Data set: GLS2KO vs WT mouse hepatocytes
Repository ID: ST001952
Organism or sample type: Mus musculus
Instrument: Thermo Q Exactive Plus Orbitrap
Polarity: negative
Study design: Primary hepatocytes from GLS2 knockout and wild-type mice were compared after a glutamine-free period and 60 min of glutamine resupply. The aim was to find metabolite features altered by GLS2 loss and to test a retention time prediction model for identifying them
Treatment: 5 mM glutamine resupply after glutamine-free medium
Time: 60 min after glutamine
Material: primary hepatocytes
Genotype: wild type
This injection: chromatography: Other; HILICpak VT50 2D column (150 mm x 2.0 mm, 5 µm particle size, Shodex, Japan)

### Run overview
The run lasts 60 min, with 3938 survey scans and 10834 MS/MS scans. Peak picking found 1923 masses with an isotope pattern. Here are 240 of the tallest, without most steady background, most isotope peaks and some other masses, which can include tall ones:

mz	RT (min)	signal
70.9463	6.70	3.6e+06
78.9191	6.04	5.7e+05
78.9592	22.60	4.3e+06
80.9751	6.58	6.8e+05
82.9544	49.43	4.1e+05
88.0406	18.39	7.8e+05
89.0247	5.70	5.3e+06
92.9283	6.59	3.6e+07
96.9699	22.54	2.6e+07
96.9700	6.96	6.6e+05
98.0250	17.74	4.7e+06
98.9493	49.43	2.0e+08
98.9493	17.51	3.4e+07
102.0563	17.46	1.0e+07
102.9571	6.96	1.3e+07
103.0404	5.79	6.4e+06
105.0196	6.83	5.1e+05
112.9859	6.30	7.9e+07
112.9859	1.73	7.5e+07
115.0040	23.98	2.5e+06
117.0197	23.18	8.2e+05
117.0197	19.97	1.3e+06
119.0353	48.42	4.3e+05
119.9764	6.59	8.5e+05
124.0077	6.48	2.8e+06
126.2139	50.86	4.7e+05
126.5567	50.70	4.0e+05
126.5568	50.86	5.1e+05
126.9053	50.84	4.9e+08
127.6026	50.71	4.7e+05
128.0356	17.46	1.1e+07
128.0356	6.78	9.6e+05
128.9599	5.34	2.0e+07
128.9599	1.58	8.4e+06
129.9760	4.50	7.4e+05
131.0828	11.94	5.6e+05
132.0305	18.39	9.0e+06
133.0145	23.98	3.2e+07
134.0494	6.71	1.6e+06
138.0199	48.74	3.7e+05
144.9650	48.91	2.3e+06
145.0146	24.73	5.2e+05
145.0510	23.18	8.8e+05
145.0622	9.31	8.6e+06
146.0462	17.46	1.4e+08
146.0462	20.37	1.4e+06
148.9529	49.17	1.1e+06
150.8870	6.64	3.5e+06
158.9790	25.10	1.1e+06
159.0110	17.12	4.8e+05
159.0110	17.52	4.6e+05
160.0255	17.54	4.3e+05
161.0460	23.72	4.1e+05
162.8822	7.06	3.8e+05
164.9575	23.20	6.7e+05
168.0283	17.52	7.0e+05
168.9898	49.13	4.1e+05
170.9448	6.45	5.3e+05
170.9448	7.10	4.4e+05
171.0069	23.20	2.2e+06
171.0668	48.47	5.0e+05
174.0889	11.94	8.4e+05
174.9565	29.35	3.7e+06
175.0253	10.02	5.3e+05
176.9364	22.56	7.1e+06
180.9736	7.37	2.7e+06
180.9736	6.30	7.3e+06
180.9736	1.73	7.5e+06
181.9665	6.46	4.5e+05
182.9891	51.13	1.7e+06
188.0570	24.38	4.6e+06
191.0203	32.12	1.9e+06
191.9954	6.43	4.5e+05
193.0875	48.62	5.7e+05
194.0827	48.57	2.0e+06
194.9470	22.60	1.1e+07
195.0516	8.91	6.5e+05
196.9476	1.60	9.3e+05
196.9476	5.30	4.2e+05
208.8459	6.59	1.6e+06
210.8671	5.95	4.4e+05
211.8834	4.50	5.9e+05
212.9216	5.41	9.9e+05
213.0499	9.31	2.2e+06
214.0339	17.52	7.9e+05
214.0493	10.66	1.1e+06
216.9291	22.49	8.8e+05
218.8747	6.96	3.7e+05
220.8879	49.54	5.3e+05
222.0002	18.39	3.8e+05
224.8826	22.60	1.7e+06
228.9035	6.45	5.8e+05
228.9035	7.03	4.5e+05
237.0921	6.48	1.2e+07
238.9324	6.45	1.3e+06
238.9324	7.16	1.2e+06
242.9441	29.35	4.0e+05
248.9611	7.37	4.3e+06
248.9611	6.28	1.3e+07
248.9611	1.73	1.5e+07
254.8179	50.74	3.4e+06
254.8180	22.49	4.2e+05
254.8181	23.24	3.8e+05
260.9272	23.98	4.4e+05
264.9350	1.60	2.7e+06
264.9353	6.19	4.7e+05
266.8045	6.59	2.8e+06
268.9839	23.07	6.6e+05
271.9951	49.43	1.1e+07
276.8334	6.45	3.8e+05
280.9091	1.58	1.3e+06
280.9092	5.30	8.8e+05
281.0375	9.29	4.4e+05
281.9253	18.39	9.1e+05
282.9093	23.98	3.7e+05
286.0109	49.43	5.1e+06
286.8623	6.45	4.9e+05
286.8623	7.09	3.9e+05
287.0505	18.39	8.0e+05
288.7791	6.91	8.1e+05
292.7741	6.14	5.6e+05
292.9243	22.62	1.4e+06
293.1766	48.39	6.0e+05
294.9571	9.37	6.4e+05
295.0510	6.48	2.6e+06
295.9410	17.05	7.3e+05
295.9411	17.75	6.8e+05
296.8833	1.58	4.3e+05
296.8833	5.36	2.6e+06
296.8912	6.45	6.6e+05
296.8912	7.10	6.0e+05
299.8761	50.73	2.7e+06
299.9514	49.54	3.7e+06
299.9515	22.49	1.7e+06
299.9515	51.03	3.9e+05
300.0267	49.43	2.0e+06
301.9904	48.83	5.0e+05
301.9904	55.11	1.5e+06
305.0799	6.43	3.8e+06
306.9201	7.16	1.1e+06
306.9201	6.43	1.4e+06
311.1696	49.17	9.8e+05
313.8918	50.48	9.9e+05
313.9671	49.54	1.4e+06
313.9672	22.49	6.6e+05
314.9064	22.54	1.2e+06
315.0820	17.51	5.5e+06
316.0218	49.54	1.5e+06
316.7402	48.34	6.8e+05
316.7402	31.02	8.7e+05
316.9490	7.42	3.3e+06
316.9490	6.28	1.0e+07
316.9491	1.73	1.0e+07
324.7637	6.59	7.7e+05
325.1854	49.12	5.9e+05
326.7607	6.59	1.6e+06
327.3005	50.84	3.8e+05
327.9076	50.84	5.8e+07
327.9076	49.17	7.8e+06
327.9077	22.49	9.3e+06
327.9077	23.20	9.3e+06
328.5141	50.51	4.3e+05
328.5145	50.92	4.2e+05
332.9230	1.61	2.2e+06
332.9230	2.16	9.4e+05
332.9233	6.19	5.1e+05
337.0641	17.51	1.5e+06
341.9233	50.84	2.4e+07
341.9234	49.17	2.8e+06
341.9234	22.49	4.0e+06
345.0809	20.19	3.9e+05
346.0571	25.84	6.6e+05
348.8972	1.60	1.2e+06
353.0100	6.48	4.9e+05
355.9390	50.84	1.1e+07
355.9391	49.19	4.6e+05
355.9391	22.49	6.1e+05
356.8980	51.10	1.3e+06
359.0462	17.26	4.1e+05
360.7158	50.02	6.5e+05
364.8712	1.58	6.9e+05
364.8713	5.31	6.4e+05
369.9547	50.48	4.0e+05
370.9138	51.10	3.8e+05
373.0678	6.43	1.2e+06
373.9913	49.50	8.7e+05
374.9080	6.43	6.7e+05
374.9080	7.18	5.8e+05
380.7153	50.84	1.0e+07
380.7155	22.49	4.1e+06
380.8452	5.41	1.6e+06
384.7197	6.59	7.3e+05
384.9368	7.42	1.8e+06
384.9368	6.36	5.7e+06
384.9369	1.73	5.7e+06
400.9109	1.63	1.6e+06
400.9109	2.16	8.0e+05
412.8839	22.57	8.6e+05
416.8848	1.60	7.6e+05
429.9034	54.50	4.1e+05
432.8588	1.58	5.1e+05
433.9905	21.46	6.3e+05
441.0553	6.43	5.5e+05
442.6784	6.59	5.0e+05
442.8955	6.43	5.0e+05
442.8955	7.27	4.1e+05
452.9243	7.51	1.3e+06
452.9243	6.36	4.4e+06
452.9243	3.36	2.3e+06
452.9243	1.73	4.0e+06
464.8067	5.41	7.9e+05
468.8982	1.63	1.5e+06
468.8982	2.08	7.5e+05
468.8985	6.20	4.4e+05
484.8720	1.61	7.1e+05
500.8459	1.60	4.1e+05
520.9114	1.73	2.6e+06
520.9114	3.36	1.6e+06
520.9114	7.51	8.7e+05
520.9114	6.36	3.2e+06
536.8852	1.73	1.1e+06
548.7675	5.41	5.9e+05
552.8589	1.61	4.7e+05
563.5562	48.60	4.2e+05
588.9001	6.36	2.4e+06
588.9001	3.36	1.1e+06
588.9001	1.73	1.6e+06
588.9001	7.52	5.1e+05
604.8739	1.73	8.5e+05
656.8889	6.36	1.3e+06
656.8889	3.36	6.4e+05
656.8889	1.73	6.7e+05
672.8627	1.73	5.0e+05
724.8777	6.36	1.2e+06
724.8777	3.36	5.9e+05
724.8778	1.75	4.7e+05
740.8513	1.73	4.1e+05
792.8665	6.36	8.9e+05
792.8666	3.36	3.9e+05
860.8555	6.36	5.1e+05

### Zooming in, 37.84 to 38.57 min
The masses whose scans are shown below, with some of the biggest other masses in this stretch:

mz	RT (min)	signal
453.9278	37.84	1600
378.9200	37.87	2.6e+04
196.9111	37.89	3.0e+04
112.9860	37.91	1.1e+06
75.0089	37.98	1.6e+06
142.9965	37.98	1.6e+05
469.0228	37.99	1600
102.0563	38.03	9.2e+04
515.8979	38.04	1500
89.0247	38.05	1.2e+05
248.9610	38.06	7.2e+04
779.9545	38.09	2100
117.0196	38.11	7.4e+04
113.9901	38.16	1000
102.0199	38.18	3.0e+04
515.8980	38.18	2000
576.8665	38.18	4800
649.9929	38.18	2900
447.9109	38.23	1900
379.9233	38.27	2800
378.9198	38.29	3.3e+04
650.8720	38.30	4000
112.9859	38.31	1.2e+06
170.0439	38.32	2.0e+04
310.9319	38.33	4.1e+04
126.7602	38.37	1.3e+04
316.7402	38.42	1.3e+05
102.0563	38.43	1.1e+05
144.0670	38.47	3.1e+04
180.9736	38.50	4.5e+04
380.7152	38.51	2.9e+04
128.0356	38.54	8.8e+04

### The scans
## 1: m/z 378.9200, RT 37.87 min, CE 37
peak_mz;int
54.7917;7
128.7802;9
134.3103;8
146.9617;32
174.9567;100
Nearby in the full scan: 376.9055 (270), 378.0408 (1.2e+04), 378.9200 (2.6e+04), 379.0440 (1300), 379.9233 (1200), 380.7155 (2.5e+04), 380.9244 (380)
Reads as inorganic or metal-containing ion. A better scan would help confirm this.

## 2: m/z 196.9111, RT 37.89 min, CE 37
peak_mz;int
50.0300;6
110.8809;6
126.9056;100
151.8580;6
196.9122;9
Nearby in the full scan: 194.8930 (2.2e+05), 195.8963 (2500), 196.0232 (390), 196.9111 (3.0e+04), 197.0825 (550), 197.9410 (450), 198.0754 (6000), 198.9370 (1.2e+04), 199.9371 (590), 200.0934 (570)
Reads as inorganic or metal-containing ion.

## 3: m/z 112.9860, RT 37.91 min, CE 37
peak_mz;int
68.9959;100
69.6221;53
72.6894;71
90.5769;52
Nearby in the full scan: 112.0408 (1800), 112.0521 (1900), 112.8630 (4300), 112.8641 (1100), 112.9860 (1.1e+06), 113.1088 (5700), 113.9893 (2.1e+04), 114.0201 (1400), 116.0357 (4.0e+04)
Composition C2F3O2-; not identified further. A better scan would help confirm this. Some main peaks are unassigned, so the spectrum may be mixed.

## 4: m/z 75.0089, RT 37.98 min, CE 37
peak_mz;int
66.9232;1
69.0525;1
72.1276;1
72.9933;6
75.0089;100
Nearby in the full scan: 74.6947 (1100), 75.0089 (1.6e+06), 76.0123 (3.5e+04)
Ion C2H3O3-, likely [M-H]- of C2H4O3; structure open.

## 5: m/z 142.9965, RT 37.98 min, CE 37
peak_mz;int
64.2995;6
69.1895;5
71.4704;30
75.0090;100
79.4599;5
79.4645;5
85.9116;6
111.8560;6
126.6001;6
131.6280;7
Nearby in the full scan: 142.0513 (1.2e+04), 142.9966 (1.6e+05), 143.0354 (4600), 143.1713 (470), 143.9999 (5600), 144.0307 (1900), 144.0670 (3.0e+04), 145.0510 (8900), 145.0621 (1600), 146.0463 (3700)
Ion formula probably C3H4NaO5-. Another ion of the same compound would help confirm this.

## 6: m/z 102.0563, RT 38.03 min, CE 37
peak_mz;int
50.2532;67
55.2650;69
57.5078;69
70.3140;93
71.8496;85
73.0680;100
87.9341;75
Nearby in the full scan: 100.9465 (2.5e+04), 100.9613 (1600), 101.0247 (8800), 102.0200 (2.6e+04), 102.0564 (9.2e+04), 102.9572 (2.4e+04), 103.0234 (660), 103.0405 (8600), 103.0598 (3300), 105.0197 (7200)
Ion formula probably C4H8NO2-. Possibly formed in the source. Some main peaks are unassigned, so the spectrum may be mixed.

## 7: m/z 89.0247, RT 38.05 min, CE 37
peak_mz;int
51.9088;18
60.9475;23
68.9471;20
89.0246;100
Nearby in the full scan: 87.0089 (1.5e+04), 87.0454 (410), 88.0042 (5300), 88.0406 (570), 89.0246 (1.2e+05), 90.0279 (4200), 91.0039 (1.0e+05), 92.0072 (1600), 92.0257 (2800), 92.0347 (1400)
Composition C3H5O3-; not identified further.

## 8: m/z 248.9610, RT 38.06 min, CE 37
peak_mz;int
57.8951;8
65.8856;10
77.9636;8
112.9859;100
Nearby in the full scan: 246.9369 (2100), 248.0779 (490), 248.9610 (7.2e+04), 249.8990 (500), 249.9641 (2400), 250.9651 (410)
Reads as inorganic or metal-containing ion.

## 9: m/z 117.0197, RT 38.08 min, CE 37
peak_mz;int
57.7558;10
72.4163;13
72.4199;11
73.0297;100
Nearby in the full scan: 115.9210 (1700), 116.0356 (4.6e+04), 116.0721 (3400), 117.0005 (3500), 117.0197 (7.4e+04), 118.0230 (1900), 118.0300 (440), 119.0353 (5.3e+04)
Composition C4H5O4-; not identified further. A better scan would help confirm this.

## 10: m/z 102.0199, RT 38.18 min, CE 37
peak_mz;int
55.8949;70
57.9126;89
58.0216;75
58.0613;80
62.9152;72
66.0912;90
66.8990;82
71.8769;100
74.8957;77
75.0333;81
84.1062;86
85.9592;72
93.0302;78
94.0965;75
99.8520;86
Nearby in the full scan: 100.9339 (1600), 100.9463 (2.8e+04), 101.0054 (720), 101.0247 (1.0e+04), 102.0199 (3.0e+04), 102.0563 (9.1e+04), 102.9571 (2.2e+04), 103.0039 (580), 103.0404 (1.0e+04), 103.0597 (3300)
Ion formula probably C3H4NO3-. Some main peaks are unassigned, so the spectrum may be mixed. The spectrum may be mixed.

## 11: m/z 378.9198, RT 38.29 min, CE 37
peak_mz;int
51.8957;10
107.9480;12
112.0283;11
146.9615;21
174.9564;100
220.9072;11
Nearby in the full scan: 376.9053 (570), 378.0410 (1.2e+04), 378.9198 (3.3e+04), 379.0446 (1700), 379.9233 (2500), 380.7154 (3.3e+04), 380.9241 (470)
Reads as inorganic or metal-containing ion.

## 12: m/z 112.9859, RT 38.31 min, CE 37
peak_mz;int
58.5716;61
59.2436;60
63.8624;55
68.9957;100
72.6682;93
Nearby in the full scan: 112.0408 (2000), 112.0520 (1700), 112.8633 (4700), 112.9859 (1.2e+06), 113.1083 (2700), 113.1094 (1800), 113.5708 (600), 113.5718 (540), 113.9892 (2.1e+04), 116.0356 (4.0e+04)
Composition C2F3O2-; not identified further. A better scan would help confirm this. Some main peaks are unassigned, so the spectrum may be mixed.

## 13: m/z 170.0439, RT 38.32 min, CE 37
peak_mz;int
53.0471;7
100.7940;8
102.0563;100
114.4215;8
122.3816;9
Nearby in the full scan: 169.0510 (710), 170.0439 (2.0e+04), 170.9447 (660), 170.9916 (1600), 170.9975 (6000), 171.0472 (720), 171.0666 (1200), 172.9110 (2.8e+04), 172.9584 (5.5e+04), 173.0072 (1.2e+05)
Ion formula probably C5H9NNaO4-. Another ion of the same compound would help confirm this.

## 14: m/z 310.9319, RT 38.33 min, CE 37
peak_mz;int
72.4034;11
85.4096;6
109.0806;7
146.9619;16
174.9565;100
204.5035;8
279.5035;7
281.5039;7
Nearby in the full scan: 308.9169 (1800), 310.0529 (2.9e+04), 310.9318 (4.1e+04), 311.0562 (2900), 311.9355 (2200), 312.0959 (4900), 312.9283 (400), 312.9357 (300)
Reads as inorganic or metal-containing ion. A better scan would help confirm this.

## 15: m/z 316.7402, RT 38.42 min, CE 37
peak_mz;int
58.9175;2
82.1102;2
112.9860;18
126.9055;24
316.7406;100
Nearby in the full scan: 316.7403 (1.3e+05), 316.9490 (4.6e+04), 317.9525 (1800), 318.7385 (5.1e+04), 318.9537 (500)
Reads as inorganic or metal-containing ion.

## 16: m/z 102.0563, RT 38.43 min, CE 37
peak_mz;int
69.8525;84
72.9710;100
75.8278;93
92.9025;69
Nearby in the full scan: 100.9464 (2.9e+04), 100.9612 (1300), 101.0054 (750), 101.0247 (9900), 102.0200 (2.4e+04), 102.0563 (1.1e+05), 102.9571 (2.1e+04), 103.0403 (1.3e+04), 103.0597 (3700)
Composition C4H8NO2-; not identified further. A better scan would help confirm this. Some main peaks are unassigned, so the spectrum may be mixed.

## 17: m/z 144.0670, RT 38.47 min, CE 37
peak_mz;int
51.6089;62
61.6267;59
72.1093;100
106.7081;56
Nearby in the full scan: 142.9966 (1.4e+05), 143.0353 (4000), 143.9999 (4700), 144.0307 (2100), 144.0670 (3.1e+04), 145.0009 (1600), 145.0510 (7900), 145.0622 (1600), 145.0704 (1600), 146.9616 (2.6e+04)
Composition C6H10NO3-; not identified further. A better scan would help confirm this. Some main peaks are unassigned, so the spectrum may be mixed.

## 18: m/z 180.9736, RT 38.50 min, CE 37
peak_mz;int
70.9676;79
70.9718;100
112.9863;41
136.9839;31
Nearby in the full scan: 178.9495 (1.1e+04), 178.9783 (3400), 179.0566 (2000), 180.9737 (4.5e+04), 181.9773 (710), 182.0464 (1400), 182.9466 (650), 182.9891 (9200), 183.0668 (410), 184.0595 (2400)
Reads as inorganic or metal-containing ion.

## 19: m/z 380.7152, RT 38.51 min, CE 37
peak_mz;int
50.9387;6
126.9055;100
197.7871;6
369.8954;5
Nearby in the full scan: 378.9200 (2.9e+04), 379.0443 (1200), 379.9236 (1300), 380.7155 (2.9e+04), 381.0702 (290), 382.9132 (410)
Reads as inorganic or metal-containing ion.

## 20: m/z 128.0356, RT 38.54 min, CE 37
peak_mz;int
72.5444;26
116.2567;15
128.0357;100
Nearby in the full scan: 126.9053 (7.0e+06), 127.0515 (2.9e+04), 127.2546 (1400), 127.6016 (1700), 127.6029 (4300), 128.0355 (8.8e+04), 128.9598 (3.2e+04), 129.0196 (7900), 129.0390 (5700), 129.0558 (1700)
Composition C5H6NO3-; not identified further. A better scan would help confirm this.

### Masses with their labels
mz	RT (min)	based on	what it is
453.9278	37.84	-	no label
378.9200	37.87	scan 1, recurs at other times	probably an inorganic or metal-containing ion (perhaps background, or a peak's tail)
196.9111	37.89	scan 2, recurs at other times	probably an inorganic or metal-containing ion (perhaps background, or a peak's tail)
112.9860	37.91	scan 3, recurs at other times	probably C2F3O2- (the spectrum may be mixed) (perhaps background, or a peak's tail)
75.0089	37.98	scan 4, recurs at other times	probably C2H4O3 [M-H]- (perhaps background, or a peak's tail)
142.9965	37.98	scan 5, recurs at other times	tentatively C3H4NaO5- (perhaps background, or a peak's tail)
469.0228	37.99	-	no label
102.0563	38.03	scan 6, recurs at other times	tentatively C4H8NO2- (the spectrum may be mixed) (perhaps background, or a peak's tail)
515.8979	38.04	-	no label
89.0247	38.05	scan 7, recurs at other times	probably C3H5O3- (perhaps background, or a peak's tail)
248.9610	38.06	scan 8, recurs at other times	probably an inorganic or metal-containing ion (perhaps background, or a peak's tail)
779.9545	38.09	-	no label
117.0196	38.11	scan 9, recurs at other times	probably C4H5O4- (perhaps background, or a peak's tail)
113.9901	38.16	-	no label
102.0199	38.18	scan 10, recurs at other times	tentatively C3H4NO3- (the spectrum may be mixed) (perhaps background, or a peak's tail)
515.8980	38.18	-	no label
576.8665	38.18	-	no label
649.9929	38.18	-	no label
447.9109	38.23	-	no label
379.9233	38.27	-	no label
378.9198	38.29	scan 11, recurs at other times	probably an inorganic or metal-containing ion (perhaps background, or a peak's tail)
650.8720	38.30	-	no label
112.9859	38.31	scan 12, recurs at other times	probably C2F3O2- (the spectrum may be mixed) (perhaps background, or a peak's tail)
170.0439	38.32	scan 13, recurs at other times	tentatively C5H9NNaO4- (perhaps background, or a peak's tail)
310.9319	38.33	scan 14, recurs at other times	probably an inorganic or metal-containing ion (perhaps background, or a peak's tail)
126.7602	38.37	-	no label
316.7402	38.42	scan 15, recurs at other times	probably an inorganic or metal-containing ion (perhaps background, or a peak's tail)
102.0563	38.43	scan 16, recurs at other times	probably C4H8NO2- (the spectrum may be mixed) (perhaps background, or a peak's tail)
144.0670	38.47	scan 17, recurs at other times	probably C6H10NO3- (the spectrum may be mixed) (perhaps background, or a peak's tail)
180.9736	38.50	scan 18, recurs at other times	probably an inorganic or metal-containing ion (perhaps background, or a peak's tail)
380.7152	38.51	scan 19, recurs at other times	probably an inorganic or metal-containing ion (perhaps background, or a peak's tail)
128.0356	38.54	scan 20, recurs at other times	probably C5H6NO3- (perhaps background, or a peak's tail)